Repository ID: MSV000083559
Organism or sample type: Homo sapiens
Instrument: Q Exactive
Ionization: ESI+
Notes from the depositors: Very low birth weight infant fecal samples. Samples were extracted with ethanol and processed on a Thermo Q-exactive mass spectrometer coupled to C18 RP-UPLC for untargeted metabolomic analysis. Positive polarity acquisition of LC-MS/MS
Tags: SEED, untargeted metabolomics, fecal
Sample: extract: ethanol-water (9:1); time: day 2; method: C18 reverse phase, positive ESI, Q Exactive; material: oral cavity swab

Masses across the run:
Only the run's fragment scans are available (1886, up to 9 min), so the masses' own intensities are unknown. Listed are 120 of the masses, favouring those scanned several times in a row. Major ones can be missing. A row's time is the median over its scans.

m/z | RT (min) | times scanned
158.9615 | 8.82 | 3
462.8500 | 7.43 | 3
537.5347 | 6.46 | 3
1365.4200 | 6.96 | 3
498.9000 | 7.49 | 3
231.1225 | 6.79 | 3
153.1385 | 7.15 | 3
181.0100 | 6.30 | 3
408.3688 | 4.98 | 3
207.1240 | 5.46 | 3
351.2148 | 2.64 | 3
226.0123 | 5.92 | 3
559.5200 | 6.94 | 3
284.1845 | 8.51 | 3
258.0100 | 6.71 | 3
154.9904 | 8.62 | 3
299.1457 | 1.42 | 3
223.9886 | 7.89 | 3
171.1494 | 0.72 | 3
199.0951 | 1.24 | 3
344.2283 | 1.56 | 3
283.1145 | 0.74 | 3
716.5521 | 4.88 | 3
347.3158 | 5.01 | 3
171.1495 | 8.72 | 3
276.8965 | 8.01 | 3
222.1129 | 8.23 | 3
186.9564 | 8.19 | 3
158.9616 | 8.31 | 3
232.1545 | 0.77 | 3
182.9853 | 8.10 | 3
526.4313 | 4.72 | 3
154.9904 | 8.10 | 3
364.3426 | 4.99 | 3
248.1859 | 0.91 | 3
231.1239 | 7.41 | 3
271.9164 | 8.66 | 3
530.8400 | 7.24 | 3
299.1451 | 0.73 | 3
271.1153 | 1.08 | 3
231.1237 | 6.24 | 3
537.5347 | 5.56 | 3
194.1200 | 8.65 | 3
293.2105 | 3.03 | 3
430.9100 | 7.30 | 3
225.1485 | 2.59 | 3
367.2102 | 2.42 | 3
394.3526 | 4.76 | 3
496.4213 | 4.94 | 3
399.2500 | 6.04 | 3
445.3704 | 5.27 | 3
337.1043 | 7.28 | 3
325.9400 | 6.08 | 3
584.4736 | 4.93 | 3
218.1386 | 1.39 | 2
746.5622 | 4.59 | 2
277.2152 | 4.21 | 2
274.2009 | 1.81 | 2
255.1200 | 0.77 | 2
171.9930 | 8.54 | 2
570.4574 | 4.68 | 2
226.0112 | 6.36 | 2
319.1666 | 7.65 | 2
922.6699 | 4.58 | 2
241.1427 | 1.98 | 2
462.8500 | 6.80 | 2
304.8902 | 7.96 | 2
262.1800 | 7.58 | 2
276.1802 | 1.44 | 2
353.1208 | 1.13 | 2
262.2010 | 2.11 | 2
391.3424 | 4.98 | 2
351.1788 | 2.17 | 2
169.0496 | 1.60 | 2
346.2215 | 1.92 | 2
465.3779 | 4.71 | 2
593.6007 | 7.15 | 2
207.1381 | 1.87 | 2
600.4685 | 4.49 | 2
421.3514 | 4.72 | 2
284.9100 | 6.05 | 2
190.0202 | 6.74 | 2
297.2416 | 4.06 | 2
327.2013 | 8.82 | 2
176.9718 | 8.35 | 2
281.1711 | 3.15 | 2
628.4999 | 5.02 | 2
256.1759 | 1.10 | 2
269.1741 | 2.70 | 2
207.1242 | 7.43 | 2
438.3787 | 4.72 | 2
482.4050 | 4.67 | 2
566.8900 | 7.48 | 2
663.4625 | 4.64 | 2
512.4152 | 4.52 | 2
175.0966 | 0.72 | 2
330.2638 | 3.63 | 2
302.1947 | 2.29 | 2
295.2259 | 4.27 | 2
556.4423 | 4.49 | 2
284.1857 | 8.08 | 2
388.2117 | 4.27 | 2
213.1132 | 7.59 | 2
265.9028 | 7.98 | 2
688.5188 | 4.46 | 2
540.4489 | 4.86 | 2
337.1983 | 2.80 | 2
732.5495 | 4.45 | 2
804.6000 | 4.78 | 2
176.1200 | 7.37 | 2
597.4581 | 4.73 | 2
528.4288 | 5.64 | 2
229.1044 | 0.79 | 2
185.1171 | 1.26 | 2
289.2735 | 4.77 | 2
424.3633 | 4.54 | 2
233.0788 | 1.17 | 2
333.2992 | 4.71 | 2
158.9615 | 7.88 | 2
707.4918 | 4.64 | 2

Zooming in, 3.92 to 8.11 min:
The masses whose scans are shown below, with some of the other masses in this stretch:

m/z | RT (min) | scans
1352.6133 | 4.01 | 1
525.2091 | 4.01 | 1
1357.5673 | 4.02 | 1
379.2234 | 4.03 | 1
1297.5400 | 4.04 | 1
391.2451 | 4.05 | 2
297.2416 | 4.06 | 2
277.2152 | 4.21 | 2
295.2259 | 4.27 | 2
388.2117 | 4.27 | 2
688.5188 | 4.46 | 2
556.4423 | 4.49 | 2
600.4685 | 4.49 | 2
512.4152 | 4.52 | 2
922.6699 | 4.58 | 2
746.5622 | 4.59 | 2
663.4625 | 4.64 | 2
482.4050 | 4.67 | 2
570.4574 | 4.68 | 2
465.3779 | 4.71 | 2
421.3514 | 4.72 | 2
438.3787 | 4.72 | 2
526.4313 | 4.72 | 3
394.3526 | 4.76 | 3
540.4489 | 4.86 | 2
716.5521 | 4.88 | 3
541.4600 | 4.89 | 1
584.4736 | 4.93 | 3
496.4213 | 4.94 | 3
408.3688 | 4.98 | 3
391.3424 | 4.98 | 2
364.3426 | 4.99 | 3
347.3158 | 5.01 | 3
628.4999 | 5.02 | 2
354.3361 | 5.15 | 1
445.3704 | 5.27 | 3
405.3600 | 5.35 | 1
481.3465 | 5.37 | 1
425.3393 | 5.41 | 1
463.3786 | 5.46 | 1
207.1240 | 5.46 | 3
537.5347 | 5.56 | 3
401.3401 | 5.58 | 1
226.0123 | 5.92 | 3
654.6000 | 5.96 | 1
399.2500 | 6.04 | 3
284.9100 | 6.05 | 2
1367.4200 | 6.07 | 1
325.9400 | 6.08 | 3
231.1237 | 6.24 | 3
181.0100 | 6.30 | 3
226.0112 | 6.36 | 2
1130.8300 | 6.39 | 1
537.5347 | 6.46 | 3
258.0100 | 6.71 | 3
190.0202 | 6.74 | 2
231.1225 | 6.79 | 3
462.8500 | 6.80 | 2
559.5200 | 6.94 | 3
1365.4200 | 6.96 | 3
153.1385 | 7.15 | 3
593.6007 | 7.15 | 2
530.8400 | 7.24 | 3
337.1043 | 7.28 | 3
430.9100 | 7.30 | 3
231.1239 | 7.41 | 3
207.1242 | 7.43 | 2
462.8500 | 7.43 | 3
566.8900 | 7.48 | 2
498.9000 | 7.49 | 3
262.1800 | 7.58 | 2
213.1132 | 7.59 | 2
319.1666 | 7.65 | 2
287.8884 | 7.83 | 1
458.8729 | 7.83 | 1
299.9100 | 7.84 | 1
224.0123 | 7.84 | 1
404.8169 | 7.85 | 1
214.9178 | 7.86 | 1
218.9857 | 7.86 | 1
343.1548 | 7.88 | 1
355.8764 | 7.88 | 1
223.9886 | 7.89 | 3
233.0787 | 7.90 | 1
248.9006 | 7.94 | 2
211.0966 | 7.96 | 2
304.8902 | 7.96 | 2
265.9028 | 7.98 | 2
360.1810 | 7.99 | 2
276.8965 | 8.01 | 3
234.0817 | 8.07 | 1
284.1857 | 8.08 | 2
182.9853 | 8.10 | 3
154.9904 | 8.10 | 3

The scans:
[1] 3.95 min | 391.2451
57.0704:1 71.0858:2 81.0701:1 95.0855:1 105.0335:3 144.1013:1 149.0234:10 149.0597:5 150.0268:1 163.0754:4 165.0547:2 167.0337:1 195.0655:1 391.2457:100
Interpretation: Ion C21H36NaO5+, likely [M+Na]+ of C21H36O5; structure open. This scan alone may not settle the call.
Peaks:
391.2457 = C21H36NaO5+ (precursor)
195.0655 = C10H11O4+
167.0337 = C8H7O4+
165.0547 = C9H9O3+
163.0754 = C10H11O2+
149.0597 = C9H9O2+
149.0234 = C8H5O3+
105.0335 = C7H5O+
95.0855 = C7H11+
81.0701 = C6H9+
71.0858 = C5H11+
57.0704 = C4H9+

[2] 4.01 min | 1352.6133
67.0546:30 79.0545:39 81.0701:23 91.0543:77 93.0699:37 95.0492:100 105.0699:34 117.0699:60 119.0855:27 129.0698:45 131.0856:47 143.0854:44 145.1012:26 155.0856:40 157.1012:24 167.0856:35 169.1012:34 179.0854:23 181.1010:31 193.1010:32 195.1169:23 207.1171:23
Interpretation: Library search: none. No confident formula. Low-mass fragments fit 169.1012 C13H13+, 157.1012 C12H13+, 155.0856 C12H11+, 145.1012 C11H13+, 143.0854 C11H11+, 131.0856 C10H11+, 129.0698 C10H9+, 119.0855 C9H11+, 117.0699 C9H9+, 105.0699 C8H9+, 93.0699 C7H9+, 91.0543 C7H7+, 81.0701 C6H9+, 79.0545 C6H7+, 67.0546 C5H7+. Commonly read as 91.0543 (benzyl or tropylium), though other structures fit.

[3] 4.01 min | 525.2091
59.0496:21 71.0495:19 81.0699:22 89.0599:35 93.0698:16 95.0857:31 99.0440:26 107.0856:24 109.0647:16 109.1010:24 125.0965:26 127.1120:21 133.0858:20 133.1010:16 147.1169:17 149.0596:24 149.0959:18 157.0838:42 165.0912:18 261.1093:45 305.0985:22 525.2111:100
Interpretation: Ion C27H34NaO9+, likely [M+Na]+ of C27H34O9; structure open.
Peaks:
525.2111 = C27H34NaO9+ (precursor)
305.0985 = C14H18NaO6+
261.1093 = C13H18NaO4+
165.0912 = C10H13O2+
157.0838 = C6H14NaO3+
149.0959 = C10H13O+
149.0596 = C9H9O2+
147.1169 = C11H15+
133.1010 = C10H13+
133.0858 = C6H13O3+
127.1120 = C8H15O+
125.0965 = C8H13O+
109.1010 = C8H13+
109.0647 = C7H9O+
107.0856 = C8H11+
99.0440 = C5H7O2+
95.0857 = C7H11+
93.0698 = C7H9+
89.0599 = C4H9O2+
81.0699 = C6H9+
71.0495 = C4H7O+
59.0496 = C3H7O+

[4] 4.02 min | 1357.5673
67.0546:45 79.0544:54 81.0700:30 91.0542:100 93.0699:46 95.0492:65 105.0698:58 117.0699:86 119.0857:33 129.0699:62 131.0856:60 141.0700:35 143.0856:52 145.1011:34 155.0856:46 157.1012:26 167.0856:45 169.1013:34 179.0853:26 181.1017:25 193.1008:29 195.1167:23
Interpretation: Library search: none. No confident formula. Low-mass fragments fit 169.1013 C13H13+, 157.1012 C12H13+, 155.0856 C12H11+, 145.1011 C11H13+, 143.0856 C11H11+, 141.0700 C11H9+, 131.0856 C10H11+, 129.0699 C10H9+, 119.0857 C9H11+, 117.0699 C9H9+, 105.0698 C8H9+, 93.0699 C7H9+, 91.0542 C7H7+, 81.0700 C6H9+, 79.0544 C6H7+, 67.0546 C5H7+. Commonly read as 91.0542 (benzyl or tropylium), though other structures fit.

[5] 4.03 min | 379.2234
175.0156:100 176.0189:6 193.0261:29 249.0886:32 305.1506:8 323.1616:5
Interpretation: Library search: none. Formula candidates: C18H36O6P+ 0.41.

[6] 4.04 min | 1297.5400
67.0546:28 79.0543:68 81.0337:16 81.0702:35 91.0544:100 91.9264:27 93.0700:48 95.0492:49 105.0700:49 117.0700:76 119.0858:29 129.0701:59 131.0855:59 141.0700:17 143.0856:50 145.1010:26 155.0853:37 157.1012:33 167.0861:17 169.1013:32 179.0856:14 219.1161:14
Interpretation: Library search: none. No confident formula. Low-mass fragments fit 169.1013 C13H13+, 157.1012 C12H13+, 155.0853 C12H11+, 145.1010 C11H13+, 143.0856 C11H11+, 141.0700 C11H9+, 131.0855 C10H11+, 129.0701 C10H9+, 119.0858 C9H11+, 117.0700 C9H9+, 105.0700 C8H9+, 93.0700 C7H9+, 91.0544 C7H7+, 81.0702 C6H9+, 79.0543 C6H7+, 67.0546 C5H7+. Commonly read as 91.0544 (benzyl or tropylium), though other structures fit.

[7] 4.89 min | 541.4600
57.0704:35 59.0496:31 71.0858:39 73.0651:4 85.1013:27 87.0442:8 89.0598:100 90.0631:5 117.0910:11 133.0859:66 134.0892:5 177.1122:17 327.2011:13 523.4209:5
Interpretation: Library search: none. No confident formula. Low-mass fragments fit 89.0598 C4H9O2+, 87.0442 C4H7O2+, 85.1013 C6H13+, 71.0858 C5H11+, 59.0496 C3H7O+, 57.0704 C4H9+. Commonly read as 89.0598 (polyethylene glycol unit), though other structures fit.

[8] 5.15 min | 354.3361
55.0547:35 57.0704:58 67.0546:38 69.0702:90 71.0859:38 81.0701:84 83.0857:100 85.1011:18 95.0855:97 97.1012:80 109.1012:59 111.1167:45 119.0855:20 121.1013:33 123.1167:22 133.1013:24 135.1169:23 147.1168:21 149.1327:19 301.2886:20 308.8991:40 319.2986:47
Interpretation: The ion is C22H44NO2+.
Peaks:
319.2986 = C22H39O+ loss of H2O + NH3
301.2886 = C22H37+ loss of 2 H2O + NH3
149.1327 = C11H17+
147.1168 = C11H15+
135.1169 = C10H15+
133.1013 = C10H13+
123.1167 = C9H15+
121.1013 = C9H13+
119.0855 = C9H11+
111.1167 = C8H15+
109.1012 = C8H13+
97.1012 = C7H13+
95.0855 = C7H11+
85.1011 = C6H13+
83.0857 = C6H11+
81.0701 = C6H9+
71.0859 = C5H11+
69.0702 = C5H9+
67.0546 = C5H7+
57.0704 = C4H9+
55.0547 = C4H7+

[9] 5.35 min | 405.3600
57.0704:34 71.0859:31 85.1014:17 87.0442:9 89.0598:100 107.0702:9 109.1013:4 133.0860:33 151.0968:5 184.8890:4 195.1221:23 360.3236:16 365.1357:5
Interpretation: Ion C23H49O5+, likely [M+H]+ of C23H48O5; structure open. Class: Organooxygen compounds.
Peaks:
195.1221 = C8H19O5+
151.0968 = C6H15O4+
109.1013 = C8H13+
107.0702 = C4H11O3+
87.0442 = C4H7O2+
85.1014 = C6H13+
71.0859 = C5H11+
57.0704 = C4H9+

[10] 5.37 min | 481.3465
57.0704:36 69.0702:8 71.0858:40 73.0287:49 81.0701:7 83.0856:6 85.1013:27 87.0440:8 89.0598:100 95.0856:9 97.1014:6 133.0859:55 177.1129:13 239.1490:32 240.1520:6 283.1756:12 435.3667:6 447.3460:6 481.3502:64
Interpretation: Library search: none. No confident formula. Low-mass fragments fit 97.1014 C7H13+, 95.0856 C7H11+, 89.0598 C4H9O2+, 87.0440 C4H7O2+, 85.1013 C6H13+, 83.0856 C6H11+, 81.0701 C6H9+, 73.0287 C3H5O2+, 71.0858 C5H11+, 69.0702 C5H9+, 57.0704 C4H9+. Commonly read as 89.0598 (polyethylene glycol unit), though other structures fit.

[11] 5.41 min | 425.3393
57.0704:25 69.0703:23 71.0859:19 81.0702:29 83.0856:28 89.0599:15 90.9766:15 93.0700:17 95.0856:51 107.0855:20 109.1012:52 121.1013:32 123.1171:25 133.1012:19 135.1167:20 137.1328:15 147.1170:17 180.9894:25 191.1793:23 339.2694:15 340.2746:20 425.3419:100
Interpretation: The ion is C29H45O2+.
Peaks:
425.3419 = C29H45O2+ (precursor)
340.2746 = C24H36O+•
339.2694 = C24H35O+ loss of C5H10O
191.1793 = C14H23+
147.1170 = C11H15+
137.1328 = C10H17+
135.1167 = C10H15+
133.1012 = C10H13+
123.1171 = C9H15+
121.1013 = C9H13+
109.1012 = C8H13+
107.0855 = C8H11+
95.0856 = C7H11+
93.0700 = C7H9+
83.0856 = C6H11+
81.0702 = C6H9+
71.0859 = C5H11+
69.0703 = C5H9+
57.0704 = C4H9+

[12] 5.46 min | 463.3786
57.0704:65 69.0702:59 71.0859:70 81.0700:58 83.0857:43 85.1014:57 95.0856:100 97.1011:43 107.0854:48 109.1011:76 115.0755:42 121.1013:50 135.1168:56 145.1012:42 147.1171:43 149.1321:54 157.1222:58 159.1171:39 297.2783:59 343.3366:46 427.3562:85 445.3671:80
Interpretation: The ion is C29H51O4+.
Peaks:
445.3671 = C29H49O3+ loss of H2O
427.3562 = C29H47O2+ loss of 2 H2O
343.3366 = C25H43+ loss of C4H8O4
297.2783 = C19H37O2+ loss of C10H14O2
159.1171 = C12H15+
157.1222 = C9H17O2+
149.1321 = C11H17+
147.1171 = C11H15+
145.1012 = C11H13+
135.1168 = C10H15+
121.1013 = C9H13+
115.0755 = C6H11O2+
109.1011 = C8H13+
107.0854 = C8H11+
97.1011 = C7H13+
95.0856 = C7H11+
85.1014 = C6H13+
83.0857 = C6H11+
81.0700 = C6H9+
71.0859 = C5H11+
69.0702 = C5H9+
57.0704 = C4H9+

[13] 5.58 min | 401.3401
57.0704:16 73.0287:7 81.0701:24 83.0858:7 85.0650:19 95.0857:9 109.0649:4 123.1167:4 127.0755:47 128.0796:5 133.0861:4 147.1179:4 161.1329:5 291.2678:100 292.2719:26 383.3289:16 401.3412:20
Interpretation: Best ion formula, uncertain: C27H45O2+.
Peaks:
401.3412 = C27H45O2+ (precursor)
383.3289 = C27H43O+ loss of H2O
291.2678 = C20H35O+ loss of C7H10O
161.1329 = C12H17+
147.1179 = C11H15+
127.0755 = C7H11O2+
123.1167 = C9H15+
109.0649 = C7H9O+
95.0857 = C7H11+
85.0650 = C5H9O+
83.0858 = C6H11+
81.0701 = C6H9+
73.0287 = C3H5O2+
57.0704 = C4H9+

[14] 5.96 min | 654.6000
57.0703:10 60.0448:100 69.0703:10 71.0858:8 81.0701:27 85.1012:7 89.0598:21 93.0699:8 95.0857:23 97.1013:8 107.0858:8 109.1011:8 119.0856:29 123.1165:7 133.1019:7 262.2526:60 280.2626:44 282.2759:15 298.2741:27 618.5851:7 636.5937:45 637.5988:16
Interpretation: A weak lead: Cer 40:1;O4, C40H79NO5, [M+H]+.
Peaks:
636.5937 = C40H78NO4+ loss of H2O
618.5851 = C40H76NO3+ loss of 2 H2O
298.2741 = C18H36NO2+
280.2626 = C18H34NO+
262.2526 = C18H32N+
133.1019 = C10H13+
123.1165 = C9H15+
119.0856 = C9H11+
109.1011 = C8H13+
107.0858 = C8H11+
97.1013 = C7H13+
95.0857 = C7H11+
93.0699 = C7H9+
85.1012 = C6H13+
81.0701 = C6H9+
71.0858 = C5H11+
69.0703 = C5H9+
60.0448 = C2H6NO+
57.0703 = C4H9+

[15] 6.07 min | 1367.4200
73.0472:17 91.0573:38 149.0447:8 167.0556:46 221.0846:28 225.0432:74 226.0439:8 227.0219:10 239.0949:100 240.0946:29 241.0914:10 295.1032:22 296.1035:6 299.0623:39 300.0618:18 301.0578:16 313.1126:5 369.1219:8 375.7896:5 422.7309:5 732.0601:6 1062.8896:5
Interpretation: Reads as siloxane background ion.

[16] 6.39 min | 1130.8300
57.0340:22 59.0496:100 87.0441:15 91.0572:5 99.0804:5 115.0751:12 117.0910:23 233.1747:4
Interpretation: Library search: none. No confident formula. Low-mass fragments fit 87.0441 C4H7O2+, 59.0496 C3H7O+, 57.0340 C3H5O+.

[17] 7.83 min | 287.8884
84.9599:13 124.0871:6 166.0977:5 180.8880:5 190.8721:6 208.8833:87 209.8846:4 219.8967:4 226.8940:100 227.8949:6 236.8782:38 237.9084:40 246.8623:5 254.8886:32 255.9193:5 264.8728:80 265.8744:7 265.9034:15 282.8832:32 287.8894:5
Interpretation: Reads as inorganic or metal-containing ion.

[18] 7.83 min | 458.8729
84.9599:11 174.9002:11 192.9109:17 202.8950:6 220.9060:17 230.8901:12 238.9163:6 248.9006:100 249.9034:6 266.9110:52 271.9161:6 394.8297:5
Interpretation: Reads as inorganic or metal-containing ion.

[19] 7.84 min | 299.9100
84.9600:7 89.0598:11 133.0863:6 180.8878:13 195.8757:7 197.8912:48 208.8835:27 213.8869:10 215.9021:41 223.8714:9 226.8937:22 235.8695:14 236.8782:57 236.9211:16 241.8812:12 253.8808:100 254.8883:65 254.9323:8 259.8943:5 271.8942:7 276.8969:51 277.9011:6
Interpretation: Reads as inorganic or metal-containing ion.

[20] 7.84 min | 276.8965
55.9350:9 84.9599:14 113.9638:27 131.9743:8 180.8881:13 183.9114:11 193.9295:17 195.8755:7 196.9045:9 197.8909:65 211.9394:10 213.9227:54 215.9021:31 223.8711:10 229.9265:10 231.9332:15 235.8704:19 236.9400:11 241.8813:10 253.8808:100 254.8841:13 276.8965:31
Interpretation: Reads as inorganic or metal-containing ion.

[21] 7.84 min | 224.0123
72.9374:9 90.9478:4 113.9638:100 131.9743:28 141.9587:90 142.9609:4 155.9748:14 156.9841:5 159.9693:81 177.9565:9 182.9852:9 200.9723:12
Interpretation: Reads as inorganic or metal-containing ion.

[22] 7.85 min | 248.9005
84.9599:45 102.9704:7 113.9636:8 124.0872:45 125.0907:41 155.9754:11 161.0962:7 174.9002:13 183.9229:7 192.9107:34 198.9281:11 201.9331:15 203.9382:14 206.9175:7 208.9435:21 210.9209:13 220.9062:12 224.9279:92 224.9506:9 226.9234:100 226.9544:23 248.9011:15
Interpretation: Reads as inorganic or metal-containing ion.

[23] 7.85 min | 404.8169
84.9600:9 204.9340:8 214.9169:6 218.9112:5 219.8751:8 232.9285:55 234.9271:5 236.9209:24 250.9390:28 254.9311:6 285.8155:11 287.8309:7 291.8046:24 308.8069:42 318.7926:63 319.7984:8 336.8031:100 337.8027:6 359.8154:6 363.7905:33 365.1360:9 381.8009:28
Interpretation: Reads as inorganic or metal-containing ion.

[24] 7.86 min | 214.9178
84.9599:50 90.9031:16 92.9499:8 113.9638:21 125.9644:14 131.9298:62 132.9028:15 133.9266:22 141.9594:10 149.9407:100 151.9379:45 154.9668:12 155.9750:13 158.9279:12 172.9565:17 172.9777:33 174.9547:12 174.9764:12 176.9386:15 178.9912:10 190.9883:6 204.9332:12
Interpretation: Reads as inorganic or metal-containing ion.

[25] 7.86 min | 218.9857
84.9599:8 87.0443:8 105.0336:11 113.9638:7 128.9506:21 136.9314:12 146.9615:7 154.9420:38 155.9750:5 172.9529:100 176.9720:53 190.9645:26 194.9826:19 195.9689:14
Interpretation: Reads as inorganic or metal-containing ion.

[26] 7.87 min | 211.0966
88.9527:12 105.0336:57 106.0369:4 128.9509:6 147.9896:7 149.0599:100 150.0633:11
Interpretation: Ion C11H15O4+, likely [M+H]+ of C11H14O4; structure open. This scan alone may not settle the call.
Peaks:
149.0599 = C9H9O2+ loss of C2H6O2
105.0336 = C7H5O+ loss of C4H10O3
Chance of each structure for C11H14O4 [M+H]+:
2-(2-Hydroxyethoxy)ethyl benzoate, O=C(OCCOCCO)c1ccccc1 0.34
2-(methoxymethoxy)ethyl benzoate, COCOCCOC(=O)c1ccccc1 0.05
something else 0.61

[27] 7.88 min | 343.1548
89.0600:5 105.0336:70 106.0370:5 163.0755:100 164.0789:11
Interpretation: [M+H]+ of C20H22O5; best candidate, uncertain: Di(propylene glycol) dibenzoate, CC(COCC(C)OC(=O)c1ccccc1)OC(=O)c1ccccc1. Class: Benzene and substituted derivatives.
Peaks:
163.0755 = C10H11O2+ loss of C10H12O3
105.0336 = C7H5O+
Chance of each structure for C20H22O5 [M+H]+:
Di(propylene glycol) dibenzoate, CC(COCC(C)OC(=O)c1ccccc1)OC(=O)c1ccccc1 0.61
2-(2-benzoyloxypropoxy)propyl benzoate, CC(COC(=O)c1ccccc1)OCC(C)OC(=O)c1ccccc1 0.11
3-(3-benzoyloxypropoxy)propyl benzoate, O=C(OCCCOCCCOC(=O)c1ccccc1)c1ccccc1 0.10
2-(1-benzoyloxypropan-2-yloxy)propyl benzoate, CC(COC(=O)c1ccccc1)OC(C)COC(=O)c1ccccc1 0.09
something else 0.09

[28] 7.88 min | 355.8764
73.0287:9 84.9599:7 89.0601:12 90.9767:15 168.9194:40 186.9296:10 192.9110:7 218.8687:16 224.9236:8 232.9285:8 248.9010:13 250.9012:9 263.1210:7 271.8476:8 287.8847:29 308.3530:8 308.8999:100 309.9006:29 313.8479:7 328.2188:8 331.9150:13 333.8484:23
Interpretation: Reads as inorganic or metal-containing ion.

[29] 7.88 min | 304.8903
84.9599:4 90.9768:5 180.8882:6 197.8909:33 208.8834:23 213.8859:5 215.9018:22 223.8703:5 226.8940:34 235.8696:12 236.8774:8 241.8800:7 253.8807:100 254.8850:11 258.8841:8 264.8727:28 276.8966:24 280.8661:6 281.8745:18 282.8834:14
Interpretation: Reads as inorganic or metal-containing ion.

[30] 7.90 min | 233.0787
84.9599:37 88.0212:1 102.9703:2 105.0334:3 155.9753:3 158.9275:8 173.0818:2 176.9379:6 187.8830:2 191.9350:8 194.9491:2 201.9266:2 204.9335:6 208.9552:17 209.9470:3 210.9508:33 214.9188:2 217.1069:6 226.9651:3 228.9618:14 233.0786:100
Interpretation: Reads as inorganic or metal-containing ion.

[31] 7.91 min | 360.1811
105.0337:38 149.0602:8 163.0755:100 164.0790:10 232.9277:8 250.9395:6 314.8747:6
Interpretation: The ion is C20H26NO5+. This scan alone may not settle the call.
Peaks:
163.0755 = C10H11O2+ loss of C10H15NO3
149.0602 = C9H9O2+
105.0337 = C7H5O+

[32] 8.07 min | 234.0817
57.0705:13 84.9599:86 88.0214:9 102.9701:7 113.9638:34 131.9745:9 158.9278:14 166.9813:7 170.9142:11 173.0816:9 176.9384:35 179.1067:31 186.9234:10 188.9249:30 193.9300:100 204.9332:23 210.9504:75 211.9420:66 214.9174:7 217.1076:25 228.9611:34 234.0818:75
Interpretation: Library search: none. No confident formula. Low-mass fragments fit 57.0705 C4H9+.

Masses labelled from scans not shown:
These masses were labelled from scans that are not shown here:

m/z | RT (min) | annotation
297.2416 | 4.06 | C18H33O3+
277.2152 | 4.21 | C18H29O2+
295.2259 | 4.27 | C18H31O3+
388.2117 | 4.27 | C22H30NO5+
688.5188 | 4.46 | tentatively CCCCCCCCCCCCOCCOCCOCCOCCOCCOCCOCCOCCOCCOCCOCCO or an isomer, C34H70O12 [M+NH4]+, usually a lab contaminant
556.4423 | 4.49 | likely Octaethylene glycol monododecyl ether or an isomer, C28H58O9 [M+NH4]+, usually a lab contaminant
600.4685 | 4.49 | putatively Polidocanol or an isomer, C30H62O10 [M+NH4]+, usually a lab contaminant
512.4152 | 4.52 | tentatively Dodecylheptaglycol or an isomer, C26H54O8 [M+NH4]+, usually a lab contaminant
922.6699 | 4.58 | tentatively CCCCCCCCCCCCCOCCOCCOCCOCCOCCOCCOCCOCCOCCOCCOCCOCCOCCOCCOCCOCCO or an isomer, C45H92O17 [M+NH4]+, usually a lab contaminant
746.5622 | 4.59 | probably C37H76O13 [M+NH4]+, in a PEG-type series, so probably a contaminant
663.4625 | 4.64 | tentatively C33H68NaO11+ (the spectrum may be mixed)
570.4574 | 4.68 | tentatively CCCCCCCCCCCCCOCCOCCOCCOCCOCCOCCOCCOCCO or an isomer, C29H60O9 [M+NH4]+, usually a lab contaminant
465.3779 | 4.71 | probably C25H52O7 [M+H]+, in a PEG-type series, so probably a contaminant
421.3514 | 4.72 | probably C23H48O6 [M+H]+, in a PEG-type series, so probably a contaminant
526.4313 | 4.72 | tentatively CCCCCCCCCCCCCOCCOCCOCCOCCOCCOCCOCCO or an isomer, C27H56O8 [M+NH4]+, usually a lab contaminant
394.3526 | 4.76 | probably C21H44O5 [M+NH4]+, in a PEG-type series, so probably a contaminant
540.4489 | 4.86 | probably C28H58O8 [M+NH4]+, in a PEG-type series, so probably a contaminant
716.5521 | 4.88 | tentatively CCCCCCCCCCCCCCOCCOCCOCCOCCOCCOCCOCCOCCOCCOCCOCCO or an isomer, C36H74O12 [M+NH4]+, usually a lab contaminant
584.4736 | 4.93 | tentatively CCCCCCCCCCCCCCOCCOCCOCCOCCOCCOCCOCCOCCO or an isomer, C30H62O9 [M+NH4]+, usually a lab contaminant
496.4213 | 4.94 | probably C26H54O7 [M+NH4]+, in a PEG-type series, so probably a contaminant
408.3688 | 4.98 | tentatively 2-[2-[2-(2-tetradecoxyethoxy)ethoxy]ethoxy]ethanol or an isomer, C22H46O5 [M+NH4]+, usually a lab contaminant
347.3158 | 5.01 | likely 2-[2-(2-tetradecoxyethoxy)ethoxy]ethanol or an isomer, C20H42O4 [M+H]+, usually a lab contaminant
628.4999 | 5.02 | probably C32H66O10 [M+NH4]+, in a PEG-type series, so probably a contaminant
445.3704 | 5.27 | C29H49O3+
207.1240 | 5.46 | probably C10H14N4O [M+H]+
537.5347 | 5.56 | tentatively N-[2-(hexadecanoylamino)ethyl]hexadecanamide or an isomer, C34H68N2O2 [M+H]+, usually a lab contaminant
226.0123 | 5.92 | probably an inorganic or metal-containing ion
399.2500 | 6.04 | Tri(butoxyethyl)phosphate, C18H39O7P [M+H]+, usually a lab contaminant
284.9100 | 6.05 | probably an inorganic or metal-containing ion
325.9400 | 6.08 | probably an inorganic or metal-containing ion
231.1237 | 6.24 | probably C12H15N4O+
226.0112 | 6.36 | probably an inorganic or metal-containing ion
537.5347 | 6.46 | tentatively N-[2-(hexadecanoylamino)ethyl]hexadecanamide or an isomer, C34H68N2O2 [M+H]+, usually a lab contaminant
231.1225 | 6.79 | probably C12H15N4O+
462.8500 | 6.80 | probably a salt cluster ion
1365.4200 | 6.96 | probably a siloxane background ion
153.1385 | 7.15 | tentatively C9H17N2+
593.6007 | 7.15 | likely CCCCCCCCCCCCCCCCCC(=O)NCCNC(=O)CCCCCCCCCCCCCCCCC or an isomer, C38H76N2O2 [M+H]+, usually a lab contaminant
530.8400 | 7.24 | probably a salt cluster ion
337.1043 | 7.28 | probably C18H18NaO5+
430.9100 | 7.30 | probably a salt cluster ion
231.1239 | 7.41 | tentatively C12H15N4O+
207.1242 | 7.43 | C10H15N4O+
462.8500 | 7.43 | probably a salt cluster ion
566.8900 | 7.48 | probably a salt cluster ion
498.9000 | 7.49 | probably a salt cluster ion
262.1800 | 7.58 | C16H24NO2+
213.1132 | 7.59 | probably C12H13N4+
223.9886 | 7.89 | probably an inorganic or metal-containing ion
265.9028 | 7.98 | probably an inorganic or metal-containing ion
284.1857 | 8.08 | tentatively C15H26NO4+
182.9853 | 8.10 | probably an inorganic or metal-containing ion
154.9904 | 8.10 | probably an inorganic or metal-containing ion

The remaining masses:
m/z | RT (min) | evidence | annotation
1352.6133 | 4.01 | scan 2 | unassigned
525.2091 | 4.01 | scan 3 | probably C27H34O9 [M+Na]+
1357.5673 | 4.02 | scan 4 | unassigned
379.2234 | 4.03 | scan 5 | unassigned
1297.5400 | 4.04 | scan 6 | unassigned
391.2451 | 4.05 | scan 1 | probably C21H36O5 [M+Na]+
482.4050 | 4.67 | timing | probably [M+NH4]+ of the molecule that gives 465.3779 (C25H52O7), in a PEG-type series, so probably a contaminant
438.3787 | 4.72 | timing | probably [M+NH4]+ of the molecule that gives 421.3514 (C23H48O6), in a PEG-type series, so probably a contaminant
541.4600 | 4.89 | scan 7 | unassigned
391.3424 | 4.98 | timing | probably [M+H]+ of the molecule that gives 408.3688 (C22H46O5), usually a lab contaminant
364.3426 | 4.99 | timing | probably [M+NH4]+ of the molecule that gives 347.3158 (likely 2-[2-(2-tetradecoxyethoxy)ethoxy]ethanol or an isomer), usually a lab contaminant
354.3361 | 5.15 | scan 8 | C22H44NO2+
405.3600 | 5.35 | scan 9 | probably C23H48O5 [M+H]+
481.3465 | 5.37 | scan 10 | unassigned
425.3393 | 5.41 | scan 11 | C29H45O2+
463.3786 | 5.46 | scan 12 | C29H51O4+
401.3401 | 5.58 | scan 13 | tentatively C27H45O2+
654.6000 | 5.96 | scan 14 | tentatively Cer 40:1;O4, C40H79NO5 [M+H]+
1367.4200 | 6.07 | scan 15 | probably a siloxane background ion
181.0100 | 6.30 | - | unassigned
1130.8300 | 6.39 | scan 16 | unassigned
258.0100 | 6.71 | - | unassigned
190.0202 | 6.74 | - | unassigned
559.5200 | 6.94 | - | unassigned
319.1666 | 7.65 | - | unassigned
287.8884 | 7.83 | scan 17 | probably an inorganic or metal-containing ion
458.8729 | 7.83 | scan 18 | probably an inorganic or metal-containing ion
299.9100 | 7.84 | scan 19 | probably an inorganic or metal-containing ion
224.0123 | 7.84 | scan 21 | probably an inorganic or metal-containing ion
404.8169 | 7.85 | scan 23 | probably an inorganic or metal-containing ion
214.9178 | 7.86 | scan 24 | probably an inorganic or metal-containing ion
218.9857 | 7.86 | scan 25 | probably an inorganic or metal-containing ion
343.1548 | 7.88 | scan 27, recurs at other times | tentatively Di(propylene glycol) dibenzoate, C20H22O5 [M+H]+, usually a lab contaminant (perhaps background, or a peak's tail)
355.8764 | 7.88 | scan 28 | probably an inorganic or metal-containing ion
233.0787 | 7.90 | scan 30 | probably an inorganic or metal-containing ion
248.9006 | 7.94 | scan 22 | probably an inorganic or metal-containing ion
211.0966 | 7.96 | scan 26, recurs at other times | probably C11H14O4 [M+H]+ (perhaps background, or a peak's tail)
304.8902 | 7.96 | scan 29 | probably an inorganic or metal-containing ion
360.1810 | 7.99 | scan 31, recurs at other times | probably C20H26NO5+ (perhaps background, or a peak's tail)
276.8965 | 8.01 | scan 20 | probably an inorganic or metal-containing ion
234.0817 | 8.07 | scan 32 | unassigned

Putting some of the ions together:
- At 4.71 min, 2 masses probably come from one molecule, C25H52O7, in a PEG-type series, so probably a contaminant: 465.3779 [M+H]+ and 482.4050 [M+NH4]+.
- At 4.72 min, 2 masses probably come from one molecule, C23H48O6, in a PEG-type series, so probably a contaminant: 421.3514 [M+H]+ and 438.3787 [M+NH4]+.
- At 4.98 min, 2 masses probably come from one molecule, tentatively 2-[2-[2-(2-tetradecoxyethoxy)ethoxy]ethoxy]ethanol or an isomer (C22H46O5), usually a lab contaminant: 408.3688 [M+NH4]+ and 391.3424 [M+H]+.
- At 5.01 min, 2 masses probably come from one molecule, likely 2-[2-(2-tetradecoxyethoxy)ethoxy]ethanol or an isomer (C20H42O4), usually a lab contaminant: 347.3158 [M+H]+ and 364.3426 [M+NH4]+.